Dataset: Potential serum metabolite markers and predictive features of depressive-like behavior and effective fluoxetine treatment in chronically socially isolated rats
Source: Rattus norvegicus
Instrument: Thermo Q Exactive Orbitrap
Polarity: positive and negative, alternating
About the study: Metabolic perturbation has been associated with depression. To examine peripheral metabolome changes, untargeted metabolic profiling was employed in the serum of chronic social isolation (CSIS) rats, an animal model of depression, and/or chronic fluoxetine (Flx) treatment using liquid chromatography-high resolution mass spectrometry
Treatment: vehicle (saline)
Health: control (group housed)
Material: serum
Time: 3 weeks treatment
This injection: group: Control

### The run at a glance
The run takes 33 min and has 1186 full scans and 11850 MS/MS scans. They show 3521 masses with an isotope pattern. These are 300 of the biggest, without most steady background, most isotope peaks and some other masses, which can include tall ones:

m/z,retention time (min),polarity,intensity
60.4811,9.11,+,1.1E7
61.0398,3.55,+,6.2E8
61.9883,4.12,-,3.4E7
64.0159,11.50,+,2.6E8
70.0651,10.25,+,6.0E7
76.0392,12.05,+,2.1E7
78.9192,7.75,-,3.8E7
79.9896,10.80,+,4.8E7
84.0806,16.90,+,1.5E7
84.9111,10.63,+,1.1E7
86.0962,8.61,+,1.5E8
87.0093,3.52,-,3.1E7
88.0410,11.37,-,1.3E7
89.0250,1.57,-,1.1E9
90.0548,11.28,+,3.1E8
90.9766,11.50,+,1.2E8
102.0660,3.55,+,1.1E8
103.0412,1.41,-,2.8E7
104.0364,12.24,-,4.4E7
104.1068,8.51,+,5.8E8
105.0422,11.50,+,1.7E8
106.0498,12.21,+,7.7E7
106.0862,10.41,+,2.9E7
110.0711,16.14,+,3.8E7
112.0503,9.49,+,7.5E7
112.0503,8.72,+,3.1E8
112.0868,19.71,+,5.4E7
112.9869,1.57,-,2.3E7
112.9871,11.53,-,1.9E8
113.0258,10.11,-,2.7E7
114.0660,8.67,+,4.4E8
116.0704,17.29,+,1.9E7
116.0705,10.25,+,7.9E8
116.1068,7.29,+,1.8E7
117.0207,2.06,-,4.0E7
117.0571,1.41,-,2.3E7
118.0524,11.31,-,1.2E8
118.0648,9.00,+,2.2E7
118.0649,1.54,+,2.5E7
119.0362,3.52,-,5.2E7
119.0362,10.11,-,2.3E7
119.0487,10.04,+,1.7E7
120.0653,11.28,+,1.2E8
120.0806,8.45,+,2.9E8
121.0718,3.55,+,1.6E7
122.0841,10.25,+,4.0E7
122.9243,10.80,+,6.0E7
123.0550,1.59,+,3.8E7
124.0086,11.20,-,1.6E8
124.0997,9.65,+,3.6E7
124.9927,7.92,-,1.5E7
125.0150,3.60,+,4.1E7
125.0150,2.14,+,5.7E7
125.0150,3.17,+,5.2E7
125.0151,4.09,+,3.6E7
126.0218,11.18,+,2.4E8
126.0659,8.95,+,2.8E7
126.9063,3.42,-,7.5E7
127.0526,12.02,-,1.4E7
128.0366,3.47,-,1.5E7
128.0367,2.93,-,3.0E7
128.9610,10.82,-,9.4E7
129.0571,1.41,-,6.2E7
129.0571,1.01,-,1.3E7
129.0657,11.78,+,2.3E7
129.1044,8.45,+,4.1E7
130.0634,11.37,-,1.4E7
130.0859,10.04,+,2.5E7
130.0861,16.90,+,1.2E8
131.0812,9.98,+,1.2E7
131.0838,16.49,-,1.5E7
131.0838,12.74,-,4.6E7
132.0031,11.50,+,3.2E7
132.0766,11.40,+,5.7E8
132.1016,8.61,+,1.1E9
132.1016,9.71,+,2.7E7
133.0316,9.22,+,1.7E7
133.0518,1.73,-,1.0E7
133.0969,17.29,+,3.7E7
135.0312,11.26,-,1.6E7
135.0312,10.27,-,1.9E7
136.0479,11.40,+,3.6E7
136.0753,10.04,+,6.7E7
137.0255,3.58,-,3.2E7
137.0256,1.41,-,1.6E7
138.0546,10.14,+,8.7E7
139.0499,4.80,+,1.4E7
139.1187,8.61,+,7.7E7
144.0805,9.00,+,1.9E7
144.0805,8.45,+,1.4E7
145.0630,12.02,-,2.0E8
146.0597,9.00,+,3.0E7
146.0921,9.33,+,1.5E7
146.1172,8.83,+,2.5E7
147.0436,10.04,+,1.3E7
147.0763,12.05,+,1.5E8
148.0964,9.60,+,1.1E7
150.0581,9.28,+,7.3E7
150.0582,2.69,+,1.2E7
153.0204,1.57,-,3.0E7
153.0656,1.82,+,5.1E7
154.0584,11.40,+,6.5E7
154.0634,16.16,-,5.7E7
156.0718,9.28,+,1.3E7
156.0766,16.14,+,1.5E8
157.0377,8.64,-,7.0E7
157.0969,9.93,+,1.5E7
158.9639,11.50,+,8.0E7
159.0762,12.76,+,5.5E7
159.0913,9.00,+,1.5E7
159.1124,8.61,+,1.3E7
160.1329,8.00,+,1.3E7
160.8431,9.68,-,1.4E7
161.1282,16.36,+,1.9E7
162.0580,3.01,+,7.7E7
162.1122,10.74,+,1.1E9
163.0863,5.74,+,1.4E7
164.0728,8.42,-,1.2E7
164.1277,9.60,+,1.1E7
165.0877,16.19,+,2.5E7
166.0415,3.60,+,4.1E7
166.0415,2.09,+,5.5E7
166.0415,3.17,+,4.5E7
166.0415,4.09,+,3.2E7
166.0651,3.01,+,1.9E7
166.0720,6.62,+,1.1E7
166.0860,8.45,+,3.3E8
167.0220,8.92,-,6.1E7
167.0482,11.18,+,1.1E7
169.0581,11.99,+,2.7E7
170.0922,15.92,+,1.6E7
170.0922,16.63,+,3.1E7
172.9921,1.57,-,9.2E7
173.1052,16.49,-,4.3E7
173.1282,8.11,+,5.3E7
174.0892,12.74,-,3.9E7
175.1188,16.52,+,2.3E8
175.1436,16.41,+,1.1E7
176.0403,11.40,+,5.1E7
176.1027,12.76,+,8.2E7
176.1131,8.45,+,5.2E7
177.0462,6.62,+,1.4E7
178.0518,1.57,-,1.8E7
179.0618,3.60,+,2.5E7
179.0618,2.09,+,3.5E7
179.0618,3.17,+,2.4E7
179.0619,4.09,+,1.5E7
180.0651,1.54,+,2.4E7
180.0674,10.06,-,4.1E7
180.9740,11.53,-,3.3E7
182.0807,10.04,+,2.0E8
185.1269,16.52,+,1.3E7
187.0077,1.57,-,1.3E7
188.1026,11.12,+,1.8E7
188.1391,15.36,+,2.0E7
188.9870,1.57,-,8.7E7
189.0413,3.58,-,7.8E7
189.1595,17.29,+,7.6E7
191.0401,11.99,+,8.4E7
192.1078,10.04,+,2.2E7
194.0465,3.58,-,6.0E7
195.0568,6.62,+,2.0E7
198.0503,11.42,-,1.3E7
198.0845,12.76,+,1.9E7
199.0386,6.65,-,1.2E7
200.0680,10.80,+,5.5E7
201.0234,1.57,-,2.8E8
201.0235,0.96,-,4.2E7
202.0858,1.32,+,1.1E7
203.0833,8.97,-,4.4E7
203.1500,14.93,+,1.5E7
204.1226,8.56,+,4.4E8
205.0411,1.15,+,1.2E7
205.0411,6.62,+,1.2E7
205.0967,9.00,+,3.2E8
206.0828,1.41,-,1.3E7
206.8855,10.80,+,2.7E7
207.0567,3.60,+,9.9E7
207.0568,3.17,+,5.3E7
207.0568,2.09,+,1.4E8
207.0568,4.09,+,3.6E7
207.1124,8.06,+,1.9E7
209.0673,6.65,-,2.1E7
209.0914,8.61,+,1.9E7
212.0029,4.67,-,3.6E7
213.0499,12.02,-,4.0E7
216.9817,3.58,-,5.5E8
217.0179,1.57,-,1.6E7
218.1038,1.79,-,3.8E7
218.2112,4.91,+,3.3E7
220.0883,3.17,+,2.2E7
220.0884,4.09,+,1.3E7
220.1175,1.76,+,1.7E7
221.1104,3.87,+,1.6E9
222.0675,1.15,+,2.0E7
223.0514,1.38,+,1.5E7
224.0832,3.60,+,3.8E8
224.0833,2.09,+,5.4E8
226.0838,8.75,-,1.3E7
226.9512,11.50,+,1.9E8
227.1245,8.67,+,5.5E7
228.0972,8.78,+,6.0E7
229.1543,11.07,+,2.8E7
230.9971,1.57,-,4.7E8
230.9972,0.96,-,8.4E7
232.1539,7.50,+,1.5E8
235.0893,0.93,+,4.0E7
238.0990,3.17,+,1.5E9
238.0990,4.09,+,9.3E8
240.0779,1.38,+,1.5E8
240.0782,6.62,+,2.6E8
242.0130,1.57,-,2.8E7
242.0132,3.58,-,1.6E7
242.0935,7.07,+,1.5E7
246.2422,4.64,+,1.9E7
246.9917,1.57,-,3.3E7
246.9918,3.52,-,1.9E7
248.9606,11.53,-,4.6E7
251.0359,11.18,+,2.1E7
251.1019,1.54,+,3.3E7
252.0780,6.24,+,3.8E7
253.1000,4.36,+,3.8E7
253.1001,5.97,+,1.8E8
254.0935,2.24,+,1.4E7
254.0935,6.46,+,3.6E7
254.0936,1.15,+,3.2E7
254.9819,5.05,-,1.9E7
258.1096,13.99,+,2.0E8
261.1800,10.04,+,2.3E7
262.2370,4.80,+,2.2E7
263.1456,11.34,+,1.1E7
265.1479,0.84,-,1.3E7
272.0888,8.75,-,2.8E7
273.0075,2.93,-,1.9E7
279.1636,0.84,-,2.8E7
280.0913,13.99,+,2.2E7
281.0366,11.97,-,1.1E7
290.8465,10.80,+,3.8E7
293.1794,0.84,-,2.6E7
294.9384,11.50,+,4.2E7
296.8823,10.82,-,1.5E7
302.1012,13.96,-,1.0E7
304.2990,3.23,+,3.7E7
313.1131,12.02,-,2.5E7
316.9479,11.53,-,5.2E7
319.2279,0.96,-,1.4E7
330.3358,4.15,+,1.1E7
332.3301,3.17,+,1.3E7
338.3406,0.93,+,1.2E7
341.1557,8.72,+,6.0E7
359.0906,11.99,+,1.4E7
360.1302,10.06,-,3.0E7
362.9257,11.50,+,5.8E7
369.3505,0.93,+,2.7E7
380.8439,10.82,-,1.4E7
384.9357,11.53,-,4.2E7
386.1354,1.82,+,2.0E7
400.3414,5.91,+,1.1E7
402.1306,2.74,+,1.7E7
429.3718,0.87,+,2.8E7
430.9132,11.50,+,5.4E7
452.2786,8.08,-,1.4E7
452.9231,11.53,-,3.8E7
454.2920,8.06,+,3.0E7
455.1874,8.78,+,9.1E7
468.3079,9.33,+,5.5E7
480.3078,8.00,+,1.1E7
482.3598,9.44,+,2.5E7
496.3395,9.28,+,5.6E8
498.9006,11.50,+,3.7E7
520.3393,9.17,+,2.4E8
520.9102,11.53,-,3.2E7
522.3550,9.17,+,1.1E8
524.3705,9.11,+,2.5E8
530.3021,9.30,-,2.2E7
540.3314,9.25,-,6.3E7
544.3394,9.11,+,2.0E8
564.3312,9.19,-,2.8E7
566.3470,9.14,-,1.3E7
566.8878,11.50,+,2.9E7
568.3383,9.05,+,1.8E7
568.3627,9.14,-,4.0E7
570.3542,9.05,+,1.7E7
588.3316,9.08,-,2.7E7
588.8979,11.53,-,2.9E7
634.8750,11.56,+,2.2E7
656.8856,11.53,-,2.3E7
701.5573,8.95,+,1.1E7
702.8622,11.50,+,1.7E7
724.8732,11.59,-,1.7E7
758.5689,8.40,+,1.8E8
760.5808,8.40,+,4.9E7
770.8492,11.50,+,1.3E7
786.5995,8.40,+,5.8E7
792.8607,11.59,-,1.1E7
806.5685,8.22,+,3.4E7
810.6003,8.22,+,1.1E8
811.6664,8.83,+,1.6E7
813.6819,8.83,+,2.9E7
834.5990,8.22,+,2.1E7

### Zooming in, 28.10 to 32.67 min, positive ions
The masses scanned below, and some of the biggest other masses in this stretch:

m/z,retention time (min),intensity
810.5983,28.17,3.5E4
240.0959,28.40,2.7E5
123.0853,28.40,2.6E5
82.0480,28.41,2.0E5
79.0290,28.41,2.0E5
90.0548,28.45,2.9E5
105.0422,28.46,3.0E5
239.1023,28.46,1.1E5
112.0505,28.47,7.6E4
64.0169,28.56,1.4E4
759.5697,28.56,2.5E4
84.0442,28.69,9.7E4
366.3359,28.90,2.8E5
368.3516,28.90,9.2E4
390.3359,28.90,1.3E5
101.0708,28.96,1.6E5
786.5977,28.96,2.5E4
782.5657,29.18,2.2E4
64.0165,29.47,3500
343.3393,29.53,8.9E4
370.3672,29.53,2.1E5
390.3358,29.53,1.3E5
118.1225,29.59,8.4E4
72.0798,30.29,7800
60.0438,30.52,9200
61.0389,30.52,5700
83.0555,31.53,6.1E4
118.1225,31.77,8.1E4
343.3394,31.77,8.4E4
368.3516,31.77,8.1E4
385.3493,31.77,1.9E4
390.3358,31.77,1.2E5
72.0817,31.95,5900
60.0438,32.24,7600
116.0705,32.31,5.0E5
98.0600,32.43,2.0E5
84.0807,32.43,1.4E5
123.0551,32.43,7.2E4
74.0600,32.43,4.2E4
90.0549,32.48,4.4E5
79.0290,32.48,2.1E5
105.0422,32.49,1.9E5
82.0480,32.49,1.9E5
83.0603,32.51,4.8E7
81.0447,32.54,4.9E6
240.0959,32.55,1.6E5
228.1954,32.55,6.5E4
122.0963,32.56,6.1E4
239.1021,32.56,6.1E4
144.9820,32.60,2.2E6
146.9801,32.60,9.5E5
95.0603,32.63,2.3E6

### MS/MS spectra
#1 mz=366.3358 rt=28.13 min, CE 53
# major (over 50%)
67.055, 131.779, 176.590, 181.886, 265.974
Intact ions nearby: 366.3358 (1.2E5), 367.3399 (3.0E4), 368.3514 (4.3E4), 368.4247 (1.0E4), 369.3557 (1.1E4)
Tentative composition C23H44NO2+. Much of the strong signal is not assigned to this ion.

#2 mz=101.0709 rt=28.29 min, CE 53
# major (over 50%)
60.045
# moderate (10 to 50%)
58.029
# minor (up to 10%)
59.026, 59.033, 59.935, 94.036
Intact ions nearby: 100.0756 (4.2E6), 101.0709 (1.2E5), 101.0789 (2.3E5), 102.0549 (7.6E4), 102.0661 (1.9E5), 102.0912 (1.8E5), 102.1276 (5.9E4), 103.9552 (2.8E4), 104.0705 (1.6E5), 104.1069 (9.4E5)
Ranked ion formulas (unconfirmed): C4H9N2O+, score 0.46. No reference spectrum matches. The spectrum may be mixed.

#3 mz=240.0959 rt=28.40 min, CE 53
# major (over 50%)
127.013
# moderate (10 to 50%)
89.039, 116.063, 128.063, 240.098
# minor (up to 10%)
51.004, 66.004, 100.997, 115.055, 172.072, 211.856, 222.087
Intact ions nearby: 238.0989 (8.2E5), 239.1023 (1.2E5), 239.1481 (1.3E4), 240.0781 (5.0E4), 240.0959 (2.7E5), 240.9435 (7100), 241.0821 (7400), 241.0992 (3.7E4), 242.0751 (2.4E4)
Composition C13H17ClNO+; not identified further. The selected precursor is its M+2 isotope peak.

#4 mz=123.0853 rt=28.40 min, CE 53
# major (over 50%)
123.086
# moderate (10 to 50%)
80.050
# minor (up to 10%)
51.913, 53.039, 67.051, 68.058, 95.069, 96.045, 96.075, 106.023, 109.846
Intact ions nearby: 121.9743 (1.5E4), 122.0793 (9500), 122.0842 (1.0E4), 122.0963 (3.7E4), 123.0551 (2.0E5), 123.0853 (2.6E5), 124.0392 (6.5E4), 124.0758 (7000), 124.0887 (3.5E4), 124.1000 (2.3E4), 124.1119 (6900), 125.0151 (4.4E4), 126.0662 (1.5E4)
Losses from the precursor: HCN to 96.075. Formula: undetermined. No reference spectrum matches.

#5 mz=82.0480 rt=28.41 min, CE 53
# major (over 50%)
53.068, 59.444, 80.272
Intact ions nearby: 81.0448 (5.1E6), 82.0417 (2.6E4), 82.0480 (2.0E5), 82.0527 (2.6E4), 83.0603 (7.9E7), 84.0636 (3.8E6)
Tentative composition C4H5N2+. The selected precursor is its M+1 isotope peak.

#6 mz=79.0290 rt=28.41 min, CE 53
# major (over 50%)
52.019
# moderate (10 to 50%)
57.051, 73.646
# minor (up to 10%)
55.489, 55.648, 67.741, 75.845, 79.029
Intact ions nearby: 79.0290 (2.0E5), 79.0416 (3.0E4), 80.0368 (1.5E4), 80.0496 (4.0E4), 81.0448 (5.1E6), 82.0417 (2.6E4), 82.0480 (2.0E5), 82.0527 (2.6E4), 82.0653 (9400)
Likely formula C4H2N2 ([M+H]+, ion C4H3N2+). A better scan would help confirm this. Estimated probability 0.80.
Annotated peaks:
79.029 = precursor
52.019 = C3H2N+ (HCN lost)

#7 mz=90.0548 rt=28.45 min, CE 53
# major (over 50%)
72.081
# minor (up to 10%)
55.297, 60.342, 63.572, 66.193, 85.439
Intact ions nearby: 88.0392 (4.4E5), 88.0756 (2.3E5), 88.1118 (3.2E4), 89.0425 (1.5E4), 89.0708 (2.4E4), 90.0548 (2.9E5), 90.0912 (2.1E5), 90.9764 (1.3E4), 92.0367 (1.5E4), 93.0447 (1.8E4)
Composition C3H8NO2+; not identified further. A better scan would help confirm this. Much of the strong signal is not assigned to this ion.

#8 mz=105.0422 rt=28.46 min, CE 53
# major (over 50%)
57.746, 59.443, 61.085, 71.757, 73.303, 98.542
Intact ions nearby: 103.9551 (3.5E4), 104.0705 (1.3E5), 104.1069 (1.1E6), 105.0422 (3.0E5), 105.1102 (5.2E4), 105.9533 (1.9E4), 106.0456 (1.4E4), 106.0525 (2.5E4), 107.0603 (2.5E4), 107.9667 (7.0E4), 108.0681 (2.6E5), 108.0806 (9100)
Tentative composition C4H6N2Na+. This ion alone may not settle the call. Much of the strong signal is not assigned to this ion.

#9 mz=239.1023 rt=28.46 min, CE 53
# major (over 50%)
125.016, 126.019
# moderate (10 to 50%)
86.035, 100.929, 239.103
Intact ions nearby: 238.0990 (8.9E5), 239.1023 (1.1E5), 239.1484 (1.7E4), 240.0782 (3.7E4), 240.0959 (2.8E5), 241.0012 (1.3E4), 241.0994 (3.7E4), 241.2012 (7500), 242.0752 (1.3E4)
Composition C13H17ClNO+; not identified further. The selected precursor is its M+1 isotope peak.

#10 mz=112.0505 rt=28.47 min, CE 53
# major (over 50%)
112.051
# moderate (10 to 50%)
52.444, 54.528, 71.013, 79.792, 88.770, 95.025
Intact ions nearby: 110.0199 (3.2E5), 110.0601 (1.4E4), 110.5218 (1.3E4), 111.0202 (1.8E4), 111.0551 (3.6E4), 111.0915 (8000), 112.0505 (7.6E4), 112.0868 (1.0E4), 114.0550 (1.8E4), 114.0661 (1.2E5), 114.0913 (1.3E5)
Composition C4H6N3O+; not identified further. A better scan would help confirm this.

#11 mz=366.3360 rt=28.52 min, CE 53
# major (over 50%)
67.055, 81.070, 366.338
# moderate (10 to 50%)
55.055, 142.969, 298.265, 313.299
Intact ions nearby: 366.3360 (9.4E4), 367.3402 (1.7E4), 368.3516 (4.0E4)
Composition C23H44NO2+; not identified further. Estimated probability 1.00.
Annotated peaks:
366.338 = precursor
81.070 = C6H9+
67.055 = C5H7+
55.055 = C4H7+

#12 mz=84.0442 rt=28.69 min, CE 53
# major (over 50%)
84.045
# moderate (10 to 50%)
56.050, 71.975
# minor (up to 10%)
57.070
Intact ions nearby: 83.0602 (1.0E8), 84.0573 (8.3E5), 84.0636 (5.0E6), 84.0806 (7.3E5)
Composition C4H6NO+; not identified further. Estimated probability 0.98.
Annotated peaks:
84.045 = precursor
56.050 = C3H6N+ (CO lost)

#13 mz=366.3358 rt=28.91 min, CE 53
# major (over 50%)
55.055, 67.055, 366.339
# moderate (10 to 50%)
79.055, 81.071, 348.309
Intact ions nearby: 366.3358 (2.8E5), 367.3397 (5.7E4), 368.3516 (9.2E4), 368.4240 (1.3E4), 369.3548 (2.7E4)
Composition C23H44NO2+; not identified further. Estimated probability 0.99.
Annotated peaks:
366.339 = precursor
81.071 = C6H9+
79.055 = C6H7+
67.055 = C5H7+
55.055 = C4H7+

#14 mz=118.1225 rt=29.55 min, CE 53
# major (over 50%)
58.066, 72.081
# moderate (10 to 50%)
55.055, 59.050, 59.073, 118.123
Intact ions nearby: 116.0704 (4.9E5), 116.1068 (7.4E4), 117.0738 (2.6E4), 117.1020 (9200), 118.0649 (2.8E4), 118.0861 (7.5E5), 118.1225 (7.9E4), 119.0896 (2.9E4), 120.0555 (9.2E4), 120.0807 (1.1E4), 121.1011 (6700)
Composition C6H16NO+; not identified further. Estimated probability 1.00. Class: Organonitrogen compounds.
Annotated peaks:
118.123 = precursor
72.081 = C4H10N+ (C2H6O lost)
59.050 = C3H7O+ (C3H9N lost)
58.066 = C3H8N+ (C3H8O lost)
55.055 = C4H7+
Ranked candidates for C6H16NO [M]+:
10% 2-methylcholine, CC(O)C[N+](C)(C)C
90% none of these

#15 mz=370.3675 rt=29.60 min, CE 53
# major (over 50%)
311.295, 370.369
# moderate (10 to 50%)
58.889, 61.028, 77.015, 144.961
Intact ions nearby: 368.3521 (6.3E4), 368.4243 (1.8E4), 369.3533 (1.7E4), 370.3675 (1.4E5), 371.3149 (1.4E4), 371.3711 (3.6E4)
Composition C23H48NO2+; not identified further. Estimated probability 0.93.
Annotated peaks:
370.369 = precursor
311.295 = C20H39O2+ (C3H9N lost)
61.028 = C2H5O2+

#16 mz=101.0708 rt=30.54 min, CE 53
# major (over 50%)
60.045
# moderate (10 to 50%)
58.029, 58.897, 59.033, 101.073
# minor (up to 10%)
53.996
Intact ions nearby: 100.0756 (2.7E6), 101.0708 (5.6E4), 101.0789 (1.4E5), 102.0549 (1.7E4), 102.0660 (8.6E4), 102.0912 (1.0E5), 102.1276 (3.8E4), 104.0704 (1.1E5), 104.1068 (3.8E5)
Ranked ion formulas (unconfirmed): C4H9N2O+, score 0.27. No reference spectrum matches. The spectrum may be mixed.

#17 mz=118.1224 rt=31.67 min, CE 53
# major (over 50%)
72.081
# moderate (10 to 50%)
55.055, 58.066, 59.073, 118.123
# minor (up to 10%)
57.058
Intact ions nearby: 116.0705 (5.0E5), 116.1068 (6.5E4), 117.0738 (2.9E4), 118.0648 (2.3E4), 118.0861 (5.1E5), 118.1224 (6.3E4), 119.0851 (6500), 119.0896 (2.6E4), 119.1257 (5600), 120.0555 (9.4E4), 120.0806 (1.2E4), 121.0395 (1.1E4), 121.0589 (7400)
Composition C6H16NO+; not identified further. Estimated probability 1.00. Class: Organonitrogen compounds.
Annotated peaks:
118.123 = precursor
72.081 = C4H10N+ (C2H6O lost)
58.066 = C3H8N+ (C3H8O lost)
55.055 = C4H7+
Ranked candidates for C6H16NO [M]+:
10% 2-methylcholine, CC(O)C[N+](C)(C)C
90% none of these

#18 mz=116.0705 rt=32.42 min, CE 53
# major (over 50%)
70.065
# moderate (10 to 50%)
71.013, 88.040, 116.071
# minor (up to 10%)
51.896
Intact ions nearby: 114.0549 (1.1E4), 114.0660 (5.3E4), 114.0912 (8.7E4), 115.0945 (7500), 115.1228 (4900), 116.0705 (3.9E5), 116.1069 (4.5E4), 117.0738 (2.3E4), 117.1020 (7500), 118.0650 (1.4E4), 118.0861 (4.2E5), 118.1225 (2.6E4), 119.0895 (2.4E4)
Tentatively Proline, O=C(O)C1CCCN1 (C5H9NO2, [M+H]+). Estimated probability 0.59. Class: Carboxylic acids and derivatives.
Annotated peaks:
116.071 = precursor
88.040 = C3H6NO2+ (C2H4 lost)
71.013 = C3H3O2+ (C2H7N lost)
70.065 = C4H8N+ (CH2O2 lost)
Ranked candidates for C5H9NO2 [M+H]+:
59% Proline, O=C(O)C1CCCN1
41% none of these

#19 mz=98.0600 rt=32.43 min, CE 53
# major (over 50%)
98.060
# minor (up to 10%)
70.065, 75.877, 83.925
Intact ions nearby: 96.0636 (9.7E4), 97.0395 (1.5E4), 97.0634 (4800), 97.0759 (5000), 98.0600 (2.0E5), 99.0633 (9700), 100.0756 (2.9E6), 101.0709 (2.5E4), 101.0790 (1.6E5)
Tentative composition C5H8NO+.

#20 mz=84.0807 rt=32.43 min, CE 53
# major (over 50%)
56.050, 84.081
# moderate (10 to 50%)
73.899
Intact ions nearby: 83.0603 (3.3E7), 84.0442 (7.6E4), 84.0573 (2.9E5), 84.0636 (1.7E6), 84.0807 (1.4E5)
Likely formula C5H9N ([M+H]+, ion C5H10N+). A better scan would help confirm this. Estimated probability 0.78. The spectrum may be mixed.
Annotated peaks:
84.081 = precursor
56.050 = C3H6N+ (C2H4 lost)
Ranked candidates for C5H9N [M+H]+:
29% Pentanenitrile, CCCCC#N
5% 2-Methylbutyronitrile, CCC(C)C#N
66% none of these

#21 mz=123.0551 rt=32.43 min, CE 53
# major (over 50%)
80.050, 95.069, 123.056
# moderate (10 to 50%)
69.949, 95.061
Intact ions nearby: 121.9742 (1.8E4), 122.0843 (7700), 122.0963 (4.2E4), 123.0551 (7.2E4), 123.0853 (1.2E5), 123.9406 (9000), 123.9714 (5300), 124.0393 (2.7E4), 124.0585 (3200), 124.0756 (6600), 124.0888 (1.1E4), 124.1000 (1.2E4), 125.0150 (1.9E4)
Likely formula C6H6N2O ([M+H]+, ion C6H7N2O+). Estimated probability 0.74. The spectrum may be mixed.
Annotated peaks:
123.056 = precursor
95.061 = C5H7N2+ (CO lost)
80.050 = C5H6N+ (HNCO lost)

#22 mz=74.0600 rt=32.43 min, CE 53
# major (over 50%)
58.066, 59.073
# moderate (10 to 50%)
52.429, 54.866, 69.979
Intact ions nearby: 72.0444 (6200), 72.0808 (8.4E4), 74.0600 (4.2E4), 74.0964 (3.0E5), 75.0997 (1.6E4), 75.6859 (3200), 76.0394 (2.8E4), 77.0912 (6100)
Composition C3H8NO+; not identified further. The spectrum may be mixed.

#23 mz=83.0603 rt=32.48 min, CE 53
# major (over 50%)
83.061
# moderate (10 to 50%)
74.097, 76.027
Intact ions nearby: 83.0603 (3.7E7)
Composition C4H7N2+; not identified further. A better scan would help confirm this.

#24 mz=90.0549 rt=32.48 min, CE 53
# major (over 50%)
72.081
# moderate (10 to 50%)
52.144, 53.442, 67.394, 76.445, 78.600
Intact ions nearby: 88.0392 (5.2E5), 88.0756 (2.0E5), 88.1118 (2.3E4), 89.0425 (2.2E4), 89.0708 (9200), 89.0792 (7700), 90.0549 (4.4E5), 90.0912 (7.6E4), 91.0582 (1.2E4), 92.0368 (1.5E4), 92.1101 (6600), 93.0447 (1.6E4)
Composition C3H8NO2+; not identified further. A better scan would help confirm this. Much of the strong signal is not assigned to this ion.

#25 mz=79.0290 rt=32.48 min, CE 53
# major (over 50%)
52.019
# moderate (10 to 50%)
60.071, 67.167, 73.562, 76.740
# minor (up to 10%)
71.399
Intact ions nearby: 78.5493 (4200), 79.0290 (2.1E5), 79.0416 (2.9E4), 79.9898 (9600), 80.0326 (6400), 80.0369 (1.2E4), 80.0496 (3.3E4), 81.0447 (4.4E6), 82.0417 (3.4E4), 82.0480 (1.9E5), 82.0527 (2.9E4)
Composition C4H3N2+; not identified further. Estimated probability 0.96.
Annotated peaks:
52.019 = C3H2N+ (HCN lost)

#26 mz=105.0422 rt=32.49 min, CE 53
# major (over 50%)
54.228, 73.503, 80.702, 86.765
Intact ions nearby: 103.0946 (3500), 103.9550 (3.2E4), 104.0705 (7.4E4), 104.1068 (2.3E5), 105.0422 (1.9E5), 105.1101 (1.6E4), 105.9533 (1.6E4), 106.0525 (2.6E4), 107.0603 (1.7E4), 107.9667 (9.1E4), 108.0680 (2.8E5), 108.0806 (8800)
Tentative composition C4H6N2Na+. This ion alone may not settle the call. Much of the strong signal is not assigned to this ion.

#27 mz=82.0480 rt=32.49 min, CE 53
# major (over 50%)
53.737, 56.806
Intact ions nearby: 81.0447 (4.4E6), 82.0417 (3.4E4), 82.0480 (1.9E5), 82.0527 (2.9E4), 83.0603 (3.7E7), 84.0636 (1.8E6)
Tentative composition C4H5N2+. The selected precursor is its M+1 isotope peak.

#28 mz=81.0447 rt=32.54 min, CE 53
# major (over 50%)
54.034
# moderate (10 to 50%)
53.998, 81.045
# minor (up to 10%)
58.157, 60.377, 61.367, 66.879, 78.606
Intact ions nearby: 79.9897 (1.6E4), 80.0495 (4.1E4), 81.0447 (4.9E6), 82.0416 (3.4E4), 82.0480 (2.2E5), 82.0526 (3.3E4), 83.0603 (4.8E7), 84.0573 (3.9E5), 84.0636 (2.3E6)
Likely formula C4H4N2 ([M+H]+, ion C4H5N2+). Estimated probability 0.88.
Annotated peaks:
81.045 = precursor
54.034 = C3H4N+ (HCN lost)
Ranked candidates for C4H4N2 [M+H]+:
29% Pyrimidine, c1cncnc1
7% Pyridazine, c1ccnnc1
7% Pyrazine, c1cnccn1
57% none of these

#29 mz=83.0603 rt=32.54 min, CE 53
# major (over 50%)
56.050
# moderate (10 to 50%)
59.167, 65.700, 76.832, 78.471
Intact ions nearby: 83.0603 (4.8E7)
Composition C4H7N2+; not identified further. A better scan would help confirm this. Much of the strong signal is not assigned to this ion.

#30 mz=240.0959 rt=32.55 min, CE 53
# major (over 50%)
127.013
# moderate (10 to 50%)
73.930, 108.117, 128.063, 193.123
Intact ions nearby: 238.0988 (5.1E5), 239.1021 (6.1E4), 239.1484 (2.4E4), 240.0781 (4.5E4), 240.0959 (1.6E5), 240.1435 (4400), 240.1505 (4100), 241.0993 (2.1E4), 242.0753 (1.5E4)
Composition C13H17ClNO+; not identified further. The selected precursor is its M+2 isotope peak.

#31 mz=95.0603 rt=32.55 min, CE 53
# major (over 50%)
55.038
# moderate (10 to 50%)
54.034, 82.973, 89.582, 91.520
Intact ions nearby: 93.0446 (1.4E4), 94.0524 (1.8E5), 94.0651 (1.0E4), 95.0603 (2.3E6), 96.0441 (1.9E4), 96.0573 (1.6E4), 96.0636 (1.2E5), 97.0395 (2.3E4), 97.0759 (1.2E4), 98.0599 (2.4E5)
Tentative composition C5H7N2+. Much of the strong signal is not assigned to this ion.

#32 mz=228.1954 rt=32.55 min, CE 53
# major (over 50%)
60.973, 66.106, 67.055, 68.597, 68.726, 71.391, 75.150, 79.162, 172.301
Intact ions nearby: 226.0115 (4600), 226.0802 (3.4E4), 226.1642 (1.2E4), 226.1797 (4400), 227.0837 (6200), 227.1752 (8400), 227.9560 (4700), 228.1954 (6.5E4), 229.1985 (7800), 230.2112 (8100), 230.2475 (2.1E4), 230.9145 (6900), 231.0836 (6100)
Composition C13H26NO2+; not identified further. A better scan would help confirm this. Much of the strong signal is not assigned to this ion.

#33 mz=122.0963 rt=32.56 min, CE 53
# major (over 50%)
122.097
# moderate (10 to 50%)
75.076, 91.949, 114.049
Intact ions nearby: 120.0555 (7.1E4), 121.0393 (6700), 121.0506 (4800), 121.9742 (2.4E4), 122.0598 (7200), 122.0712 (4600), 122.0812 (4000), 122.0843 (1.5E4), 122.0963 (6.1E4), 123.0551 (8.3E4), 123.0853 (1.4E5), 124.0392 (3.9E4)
Tentative composition C8H12N+. Much of the strong signal is not assigned to this ion.

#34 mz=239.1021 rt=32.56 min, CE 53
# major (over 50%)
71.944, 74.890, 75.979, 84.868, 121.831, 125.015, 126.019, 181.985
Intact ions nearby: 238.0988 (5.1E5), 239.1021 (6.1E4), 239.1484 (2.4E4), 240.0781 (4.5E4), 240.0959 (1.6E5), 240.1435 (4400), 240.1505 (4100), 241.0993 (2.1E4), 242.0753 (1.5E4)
Tentative composition C11H15N2O4+. A better scan would help confirm this. Much of the strong signal is not assigned to this ion.

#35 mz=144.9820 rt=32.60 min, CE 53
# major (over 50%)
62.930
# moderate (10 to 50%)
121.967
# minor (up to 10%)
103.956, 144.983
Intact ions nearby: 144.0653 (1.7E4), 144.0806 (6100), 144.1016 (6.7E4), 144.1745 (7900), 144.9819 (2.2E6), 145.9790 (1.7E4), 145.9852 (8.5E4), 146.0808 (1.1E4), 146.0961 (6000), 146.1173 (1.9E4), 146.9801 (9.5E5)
Reads as inorganic or metal-containing ion. Estimated probability 0.80.

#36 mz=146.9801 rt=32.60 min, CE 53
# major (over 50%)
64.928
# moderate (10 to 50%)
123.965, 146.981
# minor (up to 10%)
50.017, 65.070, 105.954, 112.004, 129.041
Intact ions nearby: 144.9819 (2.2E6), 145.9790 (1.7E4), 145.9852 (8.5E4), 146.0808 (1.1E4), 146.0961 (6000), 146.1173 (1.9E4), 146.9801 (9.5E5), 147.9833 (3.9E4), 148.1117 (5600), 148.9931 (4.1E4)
Reads as inorganic or metal-containing ion. Estimated probability 0.80.

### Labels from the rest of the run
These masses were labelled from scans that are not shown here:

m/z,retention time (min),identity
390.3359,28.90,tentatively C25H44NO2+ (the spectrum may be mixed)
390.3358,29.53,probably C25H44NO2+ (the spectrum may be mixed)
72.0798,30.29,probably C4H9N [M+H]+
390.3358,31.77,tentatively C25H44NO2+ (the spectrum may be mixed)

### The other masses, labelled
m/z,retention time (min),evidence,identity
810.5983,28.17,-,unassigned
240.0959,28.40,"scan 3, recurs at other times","perhaps an isotope peak of C13H17ClNO+ (perhaps background, or a peak's tail)"
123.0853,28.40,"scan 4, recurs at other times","unassigned (perhaps background, or a peak's tail)"
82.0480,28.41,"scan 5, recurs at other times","perhaps an isotope peak of C4H5N2+ (perhaps background, or a peak's tail)"
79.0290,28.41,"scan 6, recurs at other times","probably C4H2N2 [M+H]+ (perhaps background, or a peak's tail)"
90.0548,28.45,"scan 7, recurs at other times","probably C3H8NO2+ (the spectrum may be mixed) (perhaps background, or a peak's tail)"
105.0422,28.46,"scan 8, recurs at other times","tentatively C4H6N2Na+ (the spectrum may be mixed) (perhaps background, or a peak's tail)"
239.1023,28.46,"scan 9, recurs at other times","perhaps an isotope peak of C13H17ClNO+ (perhaps background, or a peak's tail)"
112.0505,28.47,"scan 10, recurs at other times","probably C4H6N3O+ (perhaps background, or a peak's tail)"
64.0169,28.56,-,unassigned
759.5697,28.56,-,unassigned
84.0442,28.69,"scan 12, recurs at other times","C4H6NO+ (perhaps background, or a peak's tail)"
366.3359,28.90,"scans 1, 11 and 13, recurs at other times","tentatively C23H44NO2+ (the spectrum may be mixed) (perhaps background, or a peak's tail)"
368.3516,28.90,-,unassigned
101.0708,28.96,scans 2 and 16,unassigned
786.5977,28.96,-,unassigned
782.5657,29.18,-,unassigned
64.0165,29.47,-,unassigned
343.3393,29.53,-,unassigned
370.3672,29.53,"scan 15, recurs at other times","C23H48NO2+ (perhaps background, or a peak's tail)"
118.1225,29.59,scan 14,C6H16NO+
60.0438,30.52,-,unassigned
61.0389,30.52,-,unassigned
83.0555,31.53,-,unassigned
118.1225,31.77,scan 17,C6H16NO+
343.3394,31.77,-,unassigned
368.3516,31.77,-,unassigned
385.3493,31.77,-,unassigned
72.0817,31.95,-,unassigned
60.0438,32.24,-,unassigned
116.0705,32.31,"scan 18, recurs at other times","tentatively Proline, C5H9NO2 [M+H]+ (perhaps background, or a peak's tail)"
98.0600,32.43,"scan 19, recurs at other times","tentatively C5H8NO+ (perhaps background, or a peak's tail)"
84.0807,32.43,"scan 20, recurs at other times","probably C5H9N [M+H]+ (the spectrum may be mixed) (perhaps background, or a peak's tail)"
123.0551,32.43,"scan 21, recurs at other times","probably C6H6N2O [M+H]+ (the spectrum may be mixed) (perhaps background, or a peak's tail)"
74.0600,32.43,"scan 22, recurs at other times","probably C3H8NO+ (the spectrum may be mixed) (perhaps background, or a peak's tail)"
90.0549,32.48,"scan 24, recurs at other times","probably C3H8NO2+ (the spectrum may be mixed) (perhaps background, or a peak's tail)"
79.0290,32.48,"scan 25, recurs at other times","C4H3N2+ (perhaps background, or a peak's tail)"
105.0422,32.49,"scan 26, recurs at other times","tentatively C4H6N2Na+ (the spectrum may be mixed) (perhaps background, or a peak's tail)"
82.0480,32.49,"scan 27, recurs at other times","perhaps an isotope peak of C4H5N2+ (perhaps background, or a peak's tail)"
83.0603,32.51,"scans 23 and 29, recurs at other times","probably C4H7N2+ (perhaps background, or a peak's tail)"
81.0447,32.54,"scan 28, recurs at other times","probably C4H4N2 [M+H]+ (perhaps background, or a peak's tail)"
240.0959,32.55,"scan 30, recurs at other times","perhaps an isotope peak of C13H17ClNO+ (perhaps background, or a peak's tail)"
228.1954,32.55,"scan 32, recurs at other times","probably C13H26NO2+ (the spectrum may be mixed) (perhaps background, or a peak's tail)"
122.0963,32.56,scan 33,tentatively C8H12N+ (the spectrum may be mixed)
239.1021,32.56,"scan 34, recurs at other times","tentatively C11H15N2O4+ (the spectrum may be mixed) (perhaps background, or a peak's tail)"
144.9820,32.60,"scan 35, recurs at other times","probably an inorganic or metal-containing ion (perhaps background, or a peak's tail)"
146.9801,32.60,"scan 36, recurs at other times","probably an inorganic or metal-containing ion (perhaps background, or a peak's tail)"
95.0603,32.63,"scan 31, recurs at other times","tentatively C5H7N2+ (the spectrum may be mixed) (perhaps background, or a peak's tail)"